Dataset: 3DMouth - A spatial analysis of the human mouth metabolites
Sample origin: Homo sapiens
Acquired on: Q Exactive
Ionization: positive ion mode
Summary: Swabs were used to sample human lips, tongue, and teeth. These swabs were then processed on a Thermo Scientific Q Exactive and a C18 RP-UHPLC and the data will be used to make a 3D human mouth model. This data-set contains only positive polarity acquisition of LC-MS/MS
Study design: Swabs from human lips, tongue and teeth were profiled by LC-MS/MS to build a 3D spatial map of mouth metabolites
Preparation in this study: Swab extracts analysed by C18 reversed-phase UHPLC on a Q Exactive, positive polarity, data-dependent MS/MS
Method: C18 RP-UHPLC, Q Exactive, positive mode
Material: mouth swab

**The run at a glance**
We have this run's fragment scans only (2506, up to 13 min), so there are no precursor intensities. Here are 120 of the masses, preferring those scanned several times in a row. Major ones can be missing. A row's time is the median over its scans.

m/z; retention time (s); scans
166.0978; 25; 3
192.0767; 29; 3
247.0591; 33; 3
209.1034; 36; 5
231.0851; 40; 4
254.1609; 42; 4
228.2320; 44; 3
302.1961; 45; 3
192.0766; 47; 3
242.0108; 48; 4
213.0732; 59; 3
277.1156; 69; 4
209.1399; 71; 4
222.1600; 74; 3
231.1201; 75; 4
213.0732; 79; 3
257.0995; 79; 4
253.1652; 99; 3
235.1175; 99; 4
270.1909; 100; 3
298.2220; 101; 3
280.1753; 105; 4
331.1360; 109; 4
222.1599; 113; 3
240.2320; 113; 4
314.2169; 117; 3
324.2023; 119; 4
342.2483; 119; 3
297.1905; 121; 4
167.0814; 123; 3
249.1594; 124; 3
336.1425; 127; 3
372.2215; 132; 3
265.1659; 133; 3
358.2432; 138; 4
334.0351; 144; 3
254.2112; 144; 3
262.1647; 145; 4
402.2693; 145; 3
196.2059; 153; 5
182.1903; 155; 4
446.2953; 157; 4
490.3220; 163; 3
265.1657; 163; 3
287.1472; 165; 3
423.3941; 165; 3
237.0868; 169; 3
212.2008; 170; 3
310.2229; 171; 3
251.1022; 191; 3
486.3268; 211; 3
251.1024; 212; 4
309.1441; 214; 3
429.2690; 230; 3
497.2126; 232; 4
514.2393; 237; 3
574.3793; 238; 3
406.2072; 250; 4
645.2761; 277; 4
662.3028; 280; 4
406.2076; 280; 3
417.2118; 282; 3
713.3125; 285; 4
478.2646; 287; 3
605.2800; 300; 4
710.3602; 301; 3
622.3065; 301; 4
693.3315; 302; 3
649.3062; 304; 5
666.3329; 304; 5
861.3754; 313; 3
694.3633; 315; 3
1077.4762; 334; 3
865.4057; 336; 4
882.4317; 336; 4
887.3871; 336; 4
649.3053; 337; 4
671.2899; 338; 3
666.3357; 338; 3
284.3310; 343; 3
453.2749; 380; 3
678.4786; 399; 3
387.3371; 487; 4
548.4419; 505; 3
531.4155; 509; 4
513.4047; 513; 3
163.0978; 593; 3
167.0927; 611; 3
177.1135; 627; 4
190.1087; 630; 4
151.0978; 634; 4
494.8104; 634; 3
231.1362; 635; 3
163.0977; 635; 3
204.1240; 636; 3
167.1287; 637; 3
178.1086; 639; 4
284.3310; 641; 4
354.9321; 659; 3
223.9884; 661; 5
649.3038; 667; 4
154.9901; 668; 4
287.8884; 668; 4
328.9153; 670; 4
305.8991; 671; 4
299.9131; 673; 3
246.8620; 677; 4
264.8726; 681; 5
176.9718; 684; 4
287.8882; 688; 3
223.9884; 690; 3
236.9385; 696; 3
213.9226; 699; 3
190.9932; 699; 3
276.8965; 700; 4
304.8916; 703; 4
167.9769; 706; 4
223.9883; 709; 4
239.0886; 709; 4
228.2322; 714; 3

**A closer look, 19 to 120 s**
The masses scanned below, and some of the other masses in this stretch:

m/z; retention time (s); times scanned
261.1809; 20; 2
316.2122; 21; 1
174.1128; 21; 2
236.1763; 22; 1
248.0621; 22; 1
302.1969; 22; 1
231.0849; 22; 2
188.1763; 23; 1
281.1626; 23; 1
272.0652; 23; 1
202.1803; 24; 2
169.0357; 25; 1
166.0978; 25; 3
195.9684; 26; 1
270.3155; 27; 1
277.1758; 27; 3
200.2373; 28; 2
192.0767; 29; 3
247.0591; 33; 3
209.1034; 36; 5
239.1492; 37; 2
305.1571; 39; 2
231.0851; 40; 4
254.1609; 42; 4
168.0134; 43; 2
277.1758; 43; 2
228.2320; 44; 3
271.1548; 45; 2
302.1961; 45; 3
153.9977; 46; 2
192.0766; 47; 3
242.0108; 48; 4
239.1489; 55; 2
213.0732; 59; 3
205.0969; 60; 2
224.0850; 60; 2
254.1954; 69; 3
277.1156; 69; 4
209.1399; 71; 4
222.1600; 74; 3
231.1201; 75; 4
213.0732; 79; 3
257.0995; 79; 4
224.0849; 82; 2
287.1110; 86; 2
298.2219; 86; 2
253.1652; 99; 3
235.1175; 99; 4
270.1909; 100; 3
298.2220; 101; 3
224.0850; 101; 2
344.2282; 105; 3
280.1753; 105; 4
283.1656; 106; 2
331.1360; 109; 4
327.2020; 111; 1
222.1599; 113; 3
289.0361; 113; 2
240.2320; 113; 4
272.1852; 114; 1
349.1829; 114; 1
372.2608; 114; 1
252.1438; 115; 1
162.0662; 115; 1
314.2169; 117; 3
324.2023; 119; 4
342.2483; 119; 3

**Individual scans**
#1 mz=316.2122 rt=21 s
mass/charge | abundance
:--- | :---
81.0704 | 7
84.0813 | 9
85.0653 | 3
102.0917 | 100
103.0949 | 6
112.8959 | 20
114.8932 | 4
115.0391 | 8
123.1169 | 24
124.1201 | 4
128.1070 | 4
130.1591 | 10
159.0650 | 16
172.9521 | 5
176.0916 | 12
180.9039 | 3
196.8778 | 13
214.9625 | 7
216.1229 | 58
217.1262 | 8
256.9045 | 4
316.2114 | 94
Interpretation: Tentative composition C16H30NO5+.
Peak formulas, by exact mass: 81.0704: C6H9+; 84.0813: C5H10N+; 102.0917: C5H12NO+; 115.0391: C5H7O3+; 123.1169: C9H15+; 130.1591: C8H20N+; 159.0650: C7H11O4+; 176.0916: C7H14NO4+; 216.1229: C10H18NO4+; 316.2114: C16H30NO5+ precursor
Chance of each structure for C16H29NO5 [M+H]+: COC(=O)CCC(=O)OCCN1C(C)(C)CC(O)CC1(C)C, p=0.29; C=C(CC(=O)OC)OOCCN1C(C)(C)CC(O)CC1(C)C, p=0.11; other, p=0.60

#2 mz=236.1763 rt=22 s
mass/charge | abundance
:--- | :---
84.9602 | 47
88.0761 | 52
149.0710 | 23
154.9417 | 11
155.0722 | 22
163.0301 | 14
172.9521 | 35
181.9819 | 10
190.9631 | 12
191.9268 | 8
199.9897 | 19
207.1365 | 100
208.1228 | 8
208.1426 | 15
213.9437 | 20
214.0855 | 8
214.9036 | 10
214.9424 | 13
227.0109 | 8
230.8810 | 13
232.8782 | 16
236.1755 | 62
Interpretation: Tentative composition C13H22N3O+.

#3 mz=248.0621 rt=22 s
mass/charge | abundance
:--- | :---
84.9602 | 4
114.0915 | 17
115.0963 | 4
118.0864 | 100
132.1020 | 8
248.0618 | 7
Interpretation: Candidate ion formulas, none certain: C8H15N3O2PS+, score 0.08. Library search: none.

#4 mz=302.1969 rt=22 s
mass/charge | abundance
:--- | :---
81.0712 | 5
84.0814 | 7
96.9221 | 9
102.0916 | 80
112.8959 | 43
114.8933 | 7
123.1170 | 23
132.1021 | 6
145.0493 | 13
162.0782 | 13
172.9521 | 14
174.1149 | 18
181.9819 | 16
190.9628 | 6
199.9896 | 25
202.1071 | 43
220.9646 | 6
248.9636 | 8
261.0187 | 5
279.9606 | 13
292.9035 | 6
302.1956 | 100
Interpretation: Tentative composition C15H28NO5+.
Peak formulas, by exact mass: 81.0712: C6H9+; 84.0814: C5H10N+; 102.0916: C5H12NO+; 123.1170: C9H15+; 132.1021: C6H14NO2+; 145.0493: C6H9O4+; 162.0782: C6H12NO4+; 174.1149: C8H16NO3+; 202.1071: C9H16NO4+; 302.1956: C15H28NO5+ precursor

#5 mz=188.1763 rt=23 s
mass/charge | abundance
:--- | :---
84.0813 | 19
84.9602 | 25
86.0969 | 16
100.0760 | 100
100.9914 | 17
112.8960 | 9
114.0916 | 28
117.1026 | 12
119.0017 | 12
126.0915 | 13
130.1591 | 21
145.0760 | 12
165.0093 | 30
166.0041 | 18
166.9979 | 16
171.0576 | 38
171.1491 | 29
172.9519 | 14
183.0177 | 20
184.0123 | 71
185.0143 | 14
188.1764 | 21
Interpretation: C9H22N3O+; most likely C9H21N3O as [M+H]+. No structure assigned.

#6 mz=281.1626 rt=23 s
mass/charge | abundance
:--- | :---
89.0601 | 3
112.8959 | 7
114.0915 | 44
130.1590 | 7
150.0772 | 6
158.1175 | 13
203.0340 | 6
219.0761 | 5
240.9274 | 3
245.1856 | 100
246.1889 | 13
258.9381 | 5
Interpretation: Losses from the precursor: HCl to 245.1856. Fragments with one fitting formula: 130.1590 C8H20N+. No formula scored well. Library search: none.

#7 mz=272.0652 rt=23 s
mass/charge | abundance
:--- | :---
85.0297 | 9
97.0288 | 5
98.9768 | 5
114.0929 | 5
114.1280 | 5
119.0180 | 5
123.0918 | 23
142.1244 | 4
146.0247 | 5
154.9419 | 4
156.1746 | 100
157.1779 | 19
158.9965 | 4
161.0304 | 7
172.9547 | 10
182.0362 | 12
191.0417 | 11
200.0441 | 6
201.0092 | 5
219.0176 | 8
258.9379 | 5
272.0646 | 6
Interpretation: Tentative composition C11H11N3NaO4+. This ion alone may not settle the call. Much of the strong signal is not assigned to this ion.

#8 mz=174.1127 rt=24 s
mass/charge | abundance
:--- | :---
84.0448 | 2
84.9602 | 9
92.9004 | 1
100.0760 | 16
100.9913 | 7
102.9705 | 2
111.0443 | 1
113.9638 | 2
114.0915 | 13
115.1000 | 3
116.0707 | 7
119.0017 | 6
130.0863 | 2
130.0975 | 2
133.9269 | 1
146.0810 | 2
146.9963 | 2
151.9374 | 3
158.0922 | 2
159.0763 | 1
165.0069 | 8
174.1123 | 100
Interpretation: C8H16NO3+; most likely C8H15NO3 as [M+H]+. No structure assigned.
Peak formulas, by exact mass: 84.0448: C4H6NO+ loss of C4H10O2; 100.0760: C5H10NO+ loss of C3H6O2; 111.0443: C6H7O2+; 114.0915: C6H12NO+ loss of C2H4O2; 116.0707: C5H10NO2+ loss of C3H6O; 130.0863: C6H12NO2+ loss of C2H4O; 146.0810: C6H12NO3+ loss of C2H4; 174.1123: C8H16NO3+ precursor

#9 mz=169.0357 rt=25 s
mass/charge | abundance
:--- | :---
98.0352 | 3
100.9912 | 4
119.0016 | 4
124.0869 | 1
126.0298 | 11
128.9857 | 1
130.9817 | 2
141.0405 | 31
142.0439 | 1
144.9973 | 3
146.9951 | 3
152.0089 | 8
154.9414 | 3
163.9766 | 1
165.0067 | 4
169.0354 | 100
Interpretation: [M+H]+ of C5H4N4O3; a weak lead is Uric acid, O=c1[nH]c(=O)c2[nH]c(O)nc2[nH]1 or something close to it. A better scan would help confirm this.
Peak formulas, by exact mass: 98.0352: C3H4N3O+ loss of C2HNO2; 126.0298: C4H4N3O2+ loss of HNCO; 141.0405: C4H5N4O2+ loss of CO; 169.0354: C5H5N4O3+ precursor

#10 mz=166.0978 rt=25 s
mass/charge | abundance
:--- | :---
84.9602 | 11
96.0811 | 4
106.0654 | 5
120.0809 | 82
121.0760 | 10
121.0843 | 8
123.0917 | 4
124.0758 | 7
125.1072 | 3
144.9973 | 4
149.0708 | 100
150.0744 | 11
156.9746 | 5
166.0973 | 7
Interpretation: C8H12N3O+; most likely C8H11N3O as [M+H]+. No structure assigned.

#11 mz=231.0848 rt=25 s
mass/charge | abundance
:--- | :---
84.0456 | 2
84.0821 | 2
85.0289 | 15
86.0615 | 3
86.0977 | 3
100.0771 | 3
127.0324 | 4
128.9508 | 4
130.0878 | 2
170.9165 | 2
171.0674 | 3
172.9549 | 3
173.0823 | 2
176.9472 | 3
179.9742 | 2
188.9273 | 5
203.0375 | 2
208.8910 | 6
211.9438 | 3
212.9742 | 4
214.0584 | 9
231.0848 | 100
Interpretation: The ion is C9H12N4NaO2+. This ion alone may not settle the call.

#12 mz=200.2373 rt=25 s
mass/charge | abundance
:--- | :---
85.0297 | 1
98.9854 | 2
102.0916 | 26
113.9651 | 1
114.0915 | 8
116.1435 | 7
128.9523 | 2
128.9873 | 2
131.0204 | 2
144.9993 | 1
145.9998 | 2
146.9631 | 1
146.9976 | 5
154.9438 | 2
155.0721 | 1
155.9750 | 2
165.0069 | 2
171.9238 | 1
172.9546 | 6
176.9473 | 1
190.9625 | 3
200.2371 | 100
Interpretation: Tentative composition C13H30N+.

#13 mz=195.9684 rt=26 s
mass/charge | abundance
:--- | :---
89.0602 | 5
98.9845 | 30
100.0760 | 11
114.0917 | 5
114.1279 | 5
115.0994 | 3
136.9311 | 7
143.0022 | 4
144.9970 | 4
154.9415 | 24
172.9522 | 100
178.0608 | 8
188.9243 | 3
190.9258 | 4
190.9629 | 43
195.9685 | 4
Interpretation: Likely inorganic or metal-containing ion.

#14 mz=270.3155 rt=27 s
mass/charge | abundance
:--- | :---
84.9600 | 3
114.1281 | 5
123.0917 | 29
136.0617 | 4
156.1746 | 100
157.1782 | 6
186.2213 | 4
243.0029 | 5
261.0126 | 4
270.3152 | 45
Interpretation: Tentative composition C18H40N+.
Peak formulas, by exact mass: 114.1281: C7H16N+; 156.1746: C10H22N+; 186.2213: C12H28N+ loss of C6H12; 270.3152: C18H40N+ precursor
Chance of each structure for C18H40N [M]+: dihexyl(dipropyl)azanium, CCCCCC[N+](CCC)(CCC)CCCCCC, p=0.27; other, p=0.73

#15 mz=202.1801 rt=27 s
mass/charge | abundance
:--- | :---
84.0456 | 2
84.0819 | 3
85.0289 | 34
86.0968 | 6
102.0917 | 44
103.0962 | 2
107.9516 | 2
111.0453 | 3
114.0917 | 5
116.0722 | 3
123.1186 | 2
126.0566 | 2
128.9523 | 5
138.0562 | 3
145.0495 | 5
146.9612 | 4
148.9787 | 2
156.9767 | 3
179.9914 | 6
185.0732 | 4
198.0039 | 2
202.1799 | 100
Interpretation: [M+H]+ of C11H23NO2; best candidate, uncertain: 4-Hydroxy-1-(2-hydroxyethyl)-2,2,6,6-tetramethylpiperidine, CC1(C)CC(O)CC(C)(C)N1CCO.
Peak formulas, by exact mass: 84.0456: C4H6NO+; 84.0819: C5H10N+; 85.0289: C4H5O2+; 86.0968: C5H12N+; 102.0917: C5H12NO+; 114.0917: C6H12NO+ loss of C5H12O; 116.0722: C5H10NO2+ loss of C6H14; 123.1186: C9H15+; 202.1799: C11H24NO2+ precursor
Chance of each structure for C11H23NO2 [M+H]+: 4-Hydroxy-1-(2-hydroxyethyl)-2,2,6,6-tetramethylpiperidine, CC1(C)CC(O)CC(C)(C)N1CCO, p=0.66; other, p=0.34

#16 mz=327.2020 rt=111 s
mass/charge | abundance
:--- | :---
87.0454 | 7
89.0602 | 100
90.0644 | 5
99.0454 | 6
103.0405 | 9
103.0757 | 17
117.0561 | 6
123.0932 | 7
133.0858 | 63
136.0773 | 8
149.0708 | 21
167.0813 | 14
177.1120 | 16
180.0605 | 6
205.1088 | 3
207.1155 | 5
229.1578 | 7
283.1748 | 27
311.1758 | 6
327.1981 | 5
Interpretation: [M+H]+ of C14H30O8; probably heptaethylene glycol, OCCOCCOCCOCCOCCOCCOCCO or a near isomer.
Peak formulas, by exact mass: 87.0454: C4H7O2+; 89.0602: C4H9O2+; 99.0454: C5H7O2+; 103.0405: C4H7O3+; 103.0757: C5H11O2+; 117.0561: C5H9O3+; 177.1120: C8H17O4+; 283.1748: C12H27O7+ loss of C2H4O
Chance of each structure for C14H30O8 [M+H]+: heptaethylene glycol, OCCOCCOCCOCCOCCOCCOCCO, p=0.48; other, p=0.52

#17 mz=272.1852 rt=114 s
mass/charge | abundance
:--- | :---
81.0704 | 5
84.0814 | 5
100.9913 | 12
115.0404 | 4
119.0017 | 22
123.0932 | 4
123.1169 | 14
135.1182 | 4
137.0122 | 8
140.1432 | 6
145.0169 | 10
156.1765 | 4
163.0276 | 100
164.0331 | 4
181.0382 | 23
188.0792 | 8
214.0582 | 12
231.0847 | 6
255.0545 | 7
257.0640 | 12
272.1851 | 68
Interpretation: Tentative composition C14H26NO4+. A better scan would help confirm this. Much of the strong signal is not assigned to this ion.

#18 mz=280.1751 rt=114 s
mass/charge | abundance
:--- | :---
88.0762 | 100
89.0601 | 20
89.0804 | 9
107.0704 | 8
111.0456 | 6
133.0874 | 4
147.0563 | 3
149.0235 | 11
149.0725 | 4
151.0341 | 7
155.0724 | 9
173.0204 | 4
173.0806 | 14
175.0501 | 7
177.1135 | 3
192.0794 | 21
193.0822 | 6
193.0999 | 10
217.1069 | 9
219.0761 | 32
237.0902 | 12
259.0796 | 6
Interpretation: Tentative composition C12H26NO6+. A better scan would help confirm this.
Peak formulas, by exact mass: 89.0601: C4H9O2+; 107.0704: C4H11O3+; 111.0456: C6H7O2+; 217.1069: C10H17O5+

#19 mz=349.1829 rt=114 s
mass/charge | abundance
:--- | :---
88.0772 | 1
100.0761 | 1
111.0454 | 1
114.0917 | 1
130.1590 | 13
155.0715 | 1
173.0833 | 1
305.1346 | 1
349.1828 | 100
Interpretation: Comes out with scan 16, and together they fit one molecule, C14H30O8, as [M+H]+ there and [M+Na]+ here. So this ion is probably C14H30NaO8+.

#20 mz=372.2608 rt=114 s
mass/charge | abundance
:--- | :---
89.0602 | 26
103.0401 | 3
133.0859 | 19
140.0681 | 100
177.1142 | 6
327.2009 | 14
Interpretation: Tentative composition C16H38NO8+. A better scan would help confirm this. Much of the strong signal is not assigned to this ion.

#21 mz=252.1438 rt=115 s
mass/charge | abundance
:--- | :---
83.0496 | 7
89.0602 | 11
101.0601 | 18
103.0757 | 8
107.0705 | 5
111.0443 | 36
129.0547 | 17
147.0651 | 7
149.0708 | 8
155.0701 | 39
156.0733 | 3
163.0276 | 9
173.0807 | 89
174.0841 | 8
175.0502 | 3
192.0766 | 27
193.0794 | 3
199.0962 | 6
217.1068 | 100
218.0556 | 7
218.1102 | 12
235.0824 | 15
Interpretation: [M+NH4]+ of C10H18O6; a weak lead is 6-[2-(2-hydroxyethoxy)ethoxy]-6-oxohexanoic acid, O=C(O)CCCCC(=O)OCCOCCO or something close to it.
Peak formulas, by exact mass: 83.0496: C5H7O+; 89.0602: C4H9O2+; 101.0601: C5H9O2+; 103.0757: C5H11O2+; 107.0705: C4H11O3+; 111.0443: C6H7O2+; 129.0547: C6H9O3+; 147.0651: C6H11O4+; 173.0807: C8H13O4+; 199.0962: C10H15O4+ loss of 2 H2O + NH3; 217.1068: C10H17O5+ loss of H2O + NH3
Chance of each structure for C10H18O6 [M+NH4]+: 6-[2-(2-hydroxyethoxy)ethoxy]-6-oxohexanoic acid, O=C(O)CCCCC(=O)OCCOCCO, p=0.41; bis(2-hydroxyethyl) hexanedioate, O=C(CCCCC(=O)OCCO)OCCO, p=0.22; bis(2-hydroxyethyl) 3-methylpentanedioate, CC(CC(=O)OCCO)CC(=O)OCCO, p=0.04; other, p=0.33

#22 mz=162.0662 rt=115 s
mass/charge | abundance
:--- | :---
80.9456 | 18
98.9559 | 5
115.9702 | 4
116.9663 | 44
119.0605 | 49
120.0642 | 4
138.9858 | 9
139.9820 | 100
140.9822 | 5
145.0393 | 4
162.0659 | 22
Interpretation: C8H8N3O+; most likely C8H7N3O as [M+H]+. No structure assigned. Much of the strong signal is not assigned to this ion.

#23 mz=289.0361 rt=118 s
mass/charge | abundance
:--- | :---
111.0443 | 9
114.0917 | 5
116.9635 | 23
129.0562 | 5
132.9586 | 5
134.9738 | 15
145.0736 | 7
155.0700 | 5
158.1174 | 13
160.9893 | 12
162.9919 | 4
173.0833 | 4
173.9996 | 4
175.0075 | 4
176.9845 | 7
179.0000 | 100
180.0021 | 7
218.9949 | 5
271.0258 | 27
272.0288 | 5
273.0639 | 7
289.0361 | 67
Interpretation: Likely metal adduct ion.

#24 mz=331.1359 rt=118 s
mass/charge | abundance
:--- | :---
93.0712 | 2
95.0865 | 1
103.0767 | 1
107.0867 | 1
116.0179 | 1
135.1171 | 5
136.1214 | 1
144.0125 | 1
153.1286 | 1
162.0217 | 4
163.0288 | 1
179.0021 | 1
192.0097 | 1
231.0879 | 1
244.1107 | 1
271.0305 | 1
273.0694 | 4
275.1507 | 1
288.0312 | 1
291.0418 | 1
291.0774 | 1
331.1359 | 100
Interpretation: The ion is C13H24NaO8+. This ion alone may not settle the call.

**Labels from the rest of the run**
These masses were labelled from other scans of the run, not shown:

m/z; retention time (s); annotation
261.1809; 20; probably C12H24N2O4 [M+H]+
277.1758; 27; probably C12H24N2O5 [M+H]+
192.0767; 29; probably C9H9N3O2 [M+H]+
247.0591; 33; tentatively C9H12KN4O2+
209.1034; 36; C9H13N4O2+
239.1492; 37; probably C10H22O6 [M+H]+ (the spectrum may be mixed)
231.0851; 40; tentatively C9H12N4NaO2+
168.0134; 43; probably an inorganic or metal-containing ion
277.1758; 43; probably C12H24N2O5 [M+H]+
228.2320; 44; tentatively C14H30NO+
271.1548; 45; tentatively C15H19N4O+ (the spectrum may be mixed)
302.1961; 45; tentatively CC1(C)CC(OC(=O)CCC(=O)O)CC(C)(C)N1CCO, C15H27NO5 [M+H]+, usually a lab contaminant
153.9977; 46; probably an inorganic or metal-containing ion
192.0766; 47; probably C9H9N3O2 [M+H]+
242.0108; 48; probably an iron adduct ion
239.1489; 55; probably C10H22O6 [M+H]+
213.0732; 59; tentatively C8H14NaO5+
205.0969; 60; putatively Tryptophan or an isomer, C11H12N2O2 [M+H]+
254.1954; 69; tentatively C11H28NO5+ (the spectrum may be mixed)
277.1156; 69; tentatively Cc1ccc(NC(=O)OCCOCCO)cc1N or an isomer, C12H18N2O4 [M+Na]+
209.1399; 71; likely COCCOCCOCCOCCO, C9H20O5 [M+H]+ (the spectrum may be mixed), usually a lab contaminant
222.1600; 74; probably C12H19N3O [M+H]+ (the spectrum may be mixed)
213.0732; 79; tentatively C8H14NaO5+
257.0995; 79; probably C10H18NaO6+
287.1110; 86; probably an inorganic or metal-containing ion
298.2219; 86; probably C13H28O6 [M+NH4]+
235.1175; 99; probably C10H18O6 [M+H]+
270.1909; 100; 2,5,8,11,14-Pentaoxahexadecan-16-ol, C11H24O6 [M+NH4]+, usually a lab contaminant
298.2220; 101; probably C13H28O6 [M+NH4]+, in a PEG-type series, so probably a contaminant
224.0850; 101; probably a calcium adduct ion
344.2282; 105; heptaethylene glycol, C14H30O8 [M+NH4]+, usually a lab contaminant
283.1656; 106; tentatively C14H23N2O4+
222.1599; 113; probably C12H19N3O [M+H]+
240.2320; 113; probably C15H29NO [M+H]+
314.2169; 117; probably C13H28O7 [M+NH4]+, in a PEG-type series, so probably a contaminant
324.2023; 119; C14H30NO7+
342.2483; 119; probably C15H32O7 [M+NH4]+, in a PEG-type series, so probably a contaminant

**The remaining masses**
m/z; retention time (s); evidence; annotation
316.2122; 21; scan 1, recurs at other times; tentatively C16H30NO5+ (perhaps background, or a peak's tail)
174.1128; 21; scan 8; probably C8H15NO3 [M+H]+
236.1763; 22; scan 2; tentatively C13H22N3O+
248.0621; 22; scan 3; unknown
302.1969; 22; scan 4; tentatively C15H28NO5+
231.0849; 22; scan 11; probably C9H12N4NaO2+
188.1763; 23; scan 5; probably C9H21N3O [M+H]+
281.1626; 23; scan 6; unknown
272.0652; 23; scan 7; tentatively C11H11N3NaO4+ (the spectrum may be mixed)
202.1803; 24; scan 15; tentatively 4-Hydroxy-1-(2-hydroxyethyl)-2,2,6,6-tetramethylpiperidine, C11H23NO2 [M+H]+, usually a lab contaminant
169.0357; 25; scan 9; tentatively Uric acid or an isomer, C5H4N4O3 [M+H]+
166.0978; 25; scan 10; probably C8H11N3O [M+H]+
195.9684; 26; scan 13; probably an inorganic or metal-containing ion
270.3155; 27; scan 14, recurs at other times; tentatively C18H40N+ (perhaps background, or a peak's tail)
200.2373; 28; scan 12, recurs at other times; tentatively C13H30N+ (perhaps background, or a peak's tail)
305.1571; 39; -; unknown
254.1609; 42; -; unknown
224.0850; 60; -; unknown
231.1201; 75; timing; probably [M+Na]+ of the molecule that gives 209.1399 (likely COCCOCCOCCOCCO), usually a lab contaminant
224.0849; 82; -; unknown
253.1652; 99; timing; probably [M+H]+ of the molecule that gives 270.1909 (2,5,8,11,14-Pentaoxahexadecan-16-ol), usually a lab contaminant
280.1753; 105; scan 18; tentatively C12H26NO6+
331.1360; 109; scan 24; probably C13H24NaO8+
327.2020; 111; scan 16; likely heptaethylene glycol or an isomer, C14H30O8 [M+H]+, usually a lab contaminant
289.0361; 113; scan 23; probably a metal adduct ion
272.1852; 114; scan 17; tentatively C14H26NO4+ (the spectrum may be mixed)
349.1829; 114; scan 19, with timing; probably [M+Na]+ of the molecule that gives 327.2020 (likely heptaethylene glycol or an isomer), usually a lab contaminant
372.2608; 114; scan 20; tentatively C16H38NO8+ (the spectrum may be mixed)
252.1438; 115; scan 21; tentatively 6-[2-(2-hydroxyethoxy)ethoxy]-6-oxohexanoic acid or an isomer, C10H18O6 [M+NH4]+, usually a lab contaminant
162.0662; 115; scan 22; probably C8H7N3O [M+H]+ (the spectrum may be mixed)

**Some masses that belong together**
- At 71 s, 2 masses probably come from one molecule, likely COCCOCCOCCOCCO (C9H20O5), usually a lab contaminant: 209.1399 [M+H]+ and 231.1201 [M+Na]+.
- At 100 s, 2 masses probably come from one molecule, 2,5,8,11,14-Pentaoxahexadecan-16-ol (C11H24O6), usually a lab contaminant: 270.1909 [M+NH4]+ and 253.1652 [M+H]+.
- At 111 s, 2 masses probably come from one molecule, likely heptaethylene glycol or an isomer (C14H30O8), usually a lab contaminant: 327.2020 [M+H]+ and 349.1829 [M+Na]+.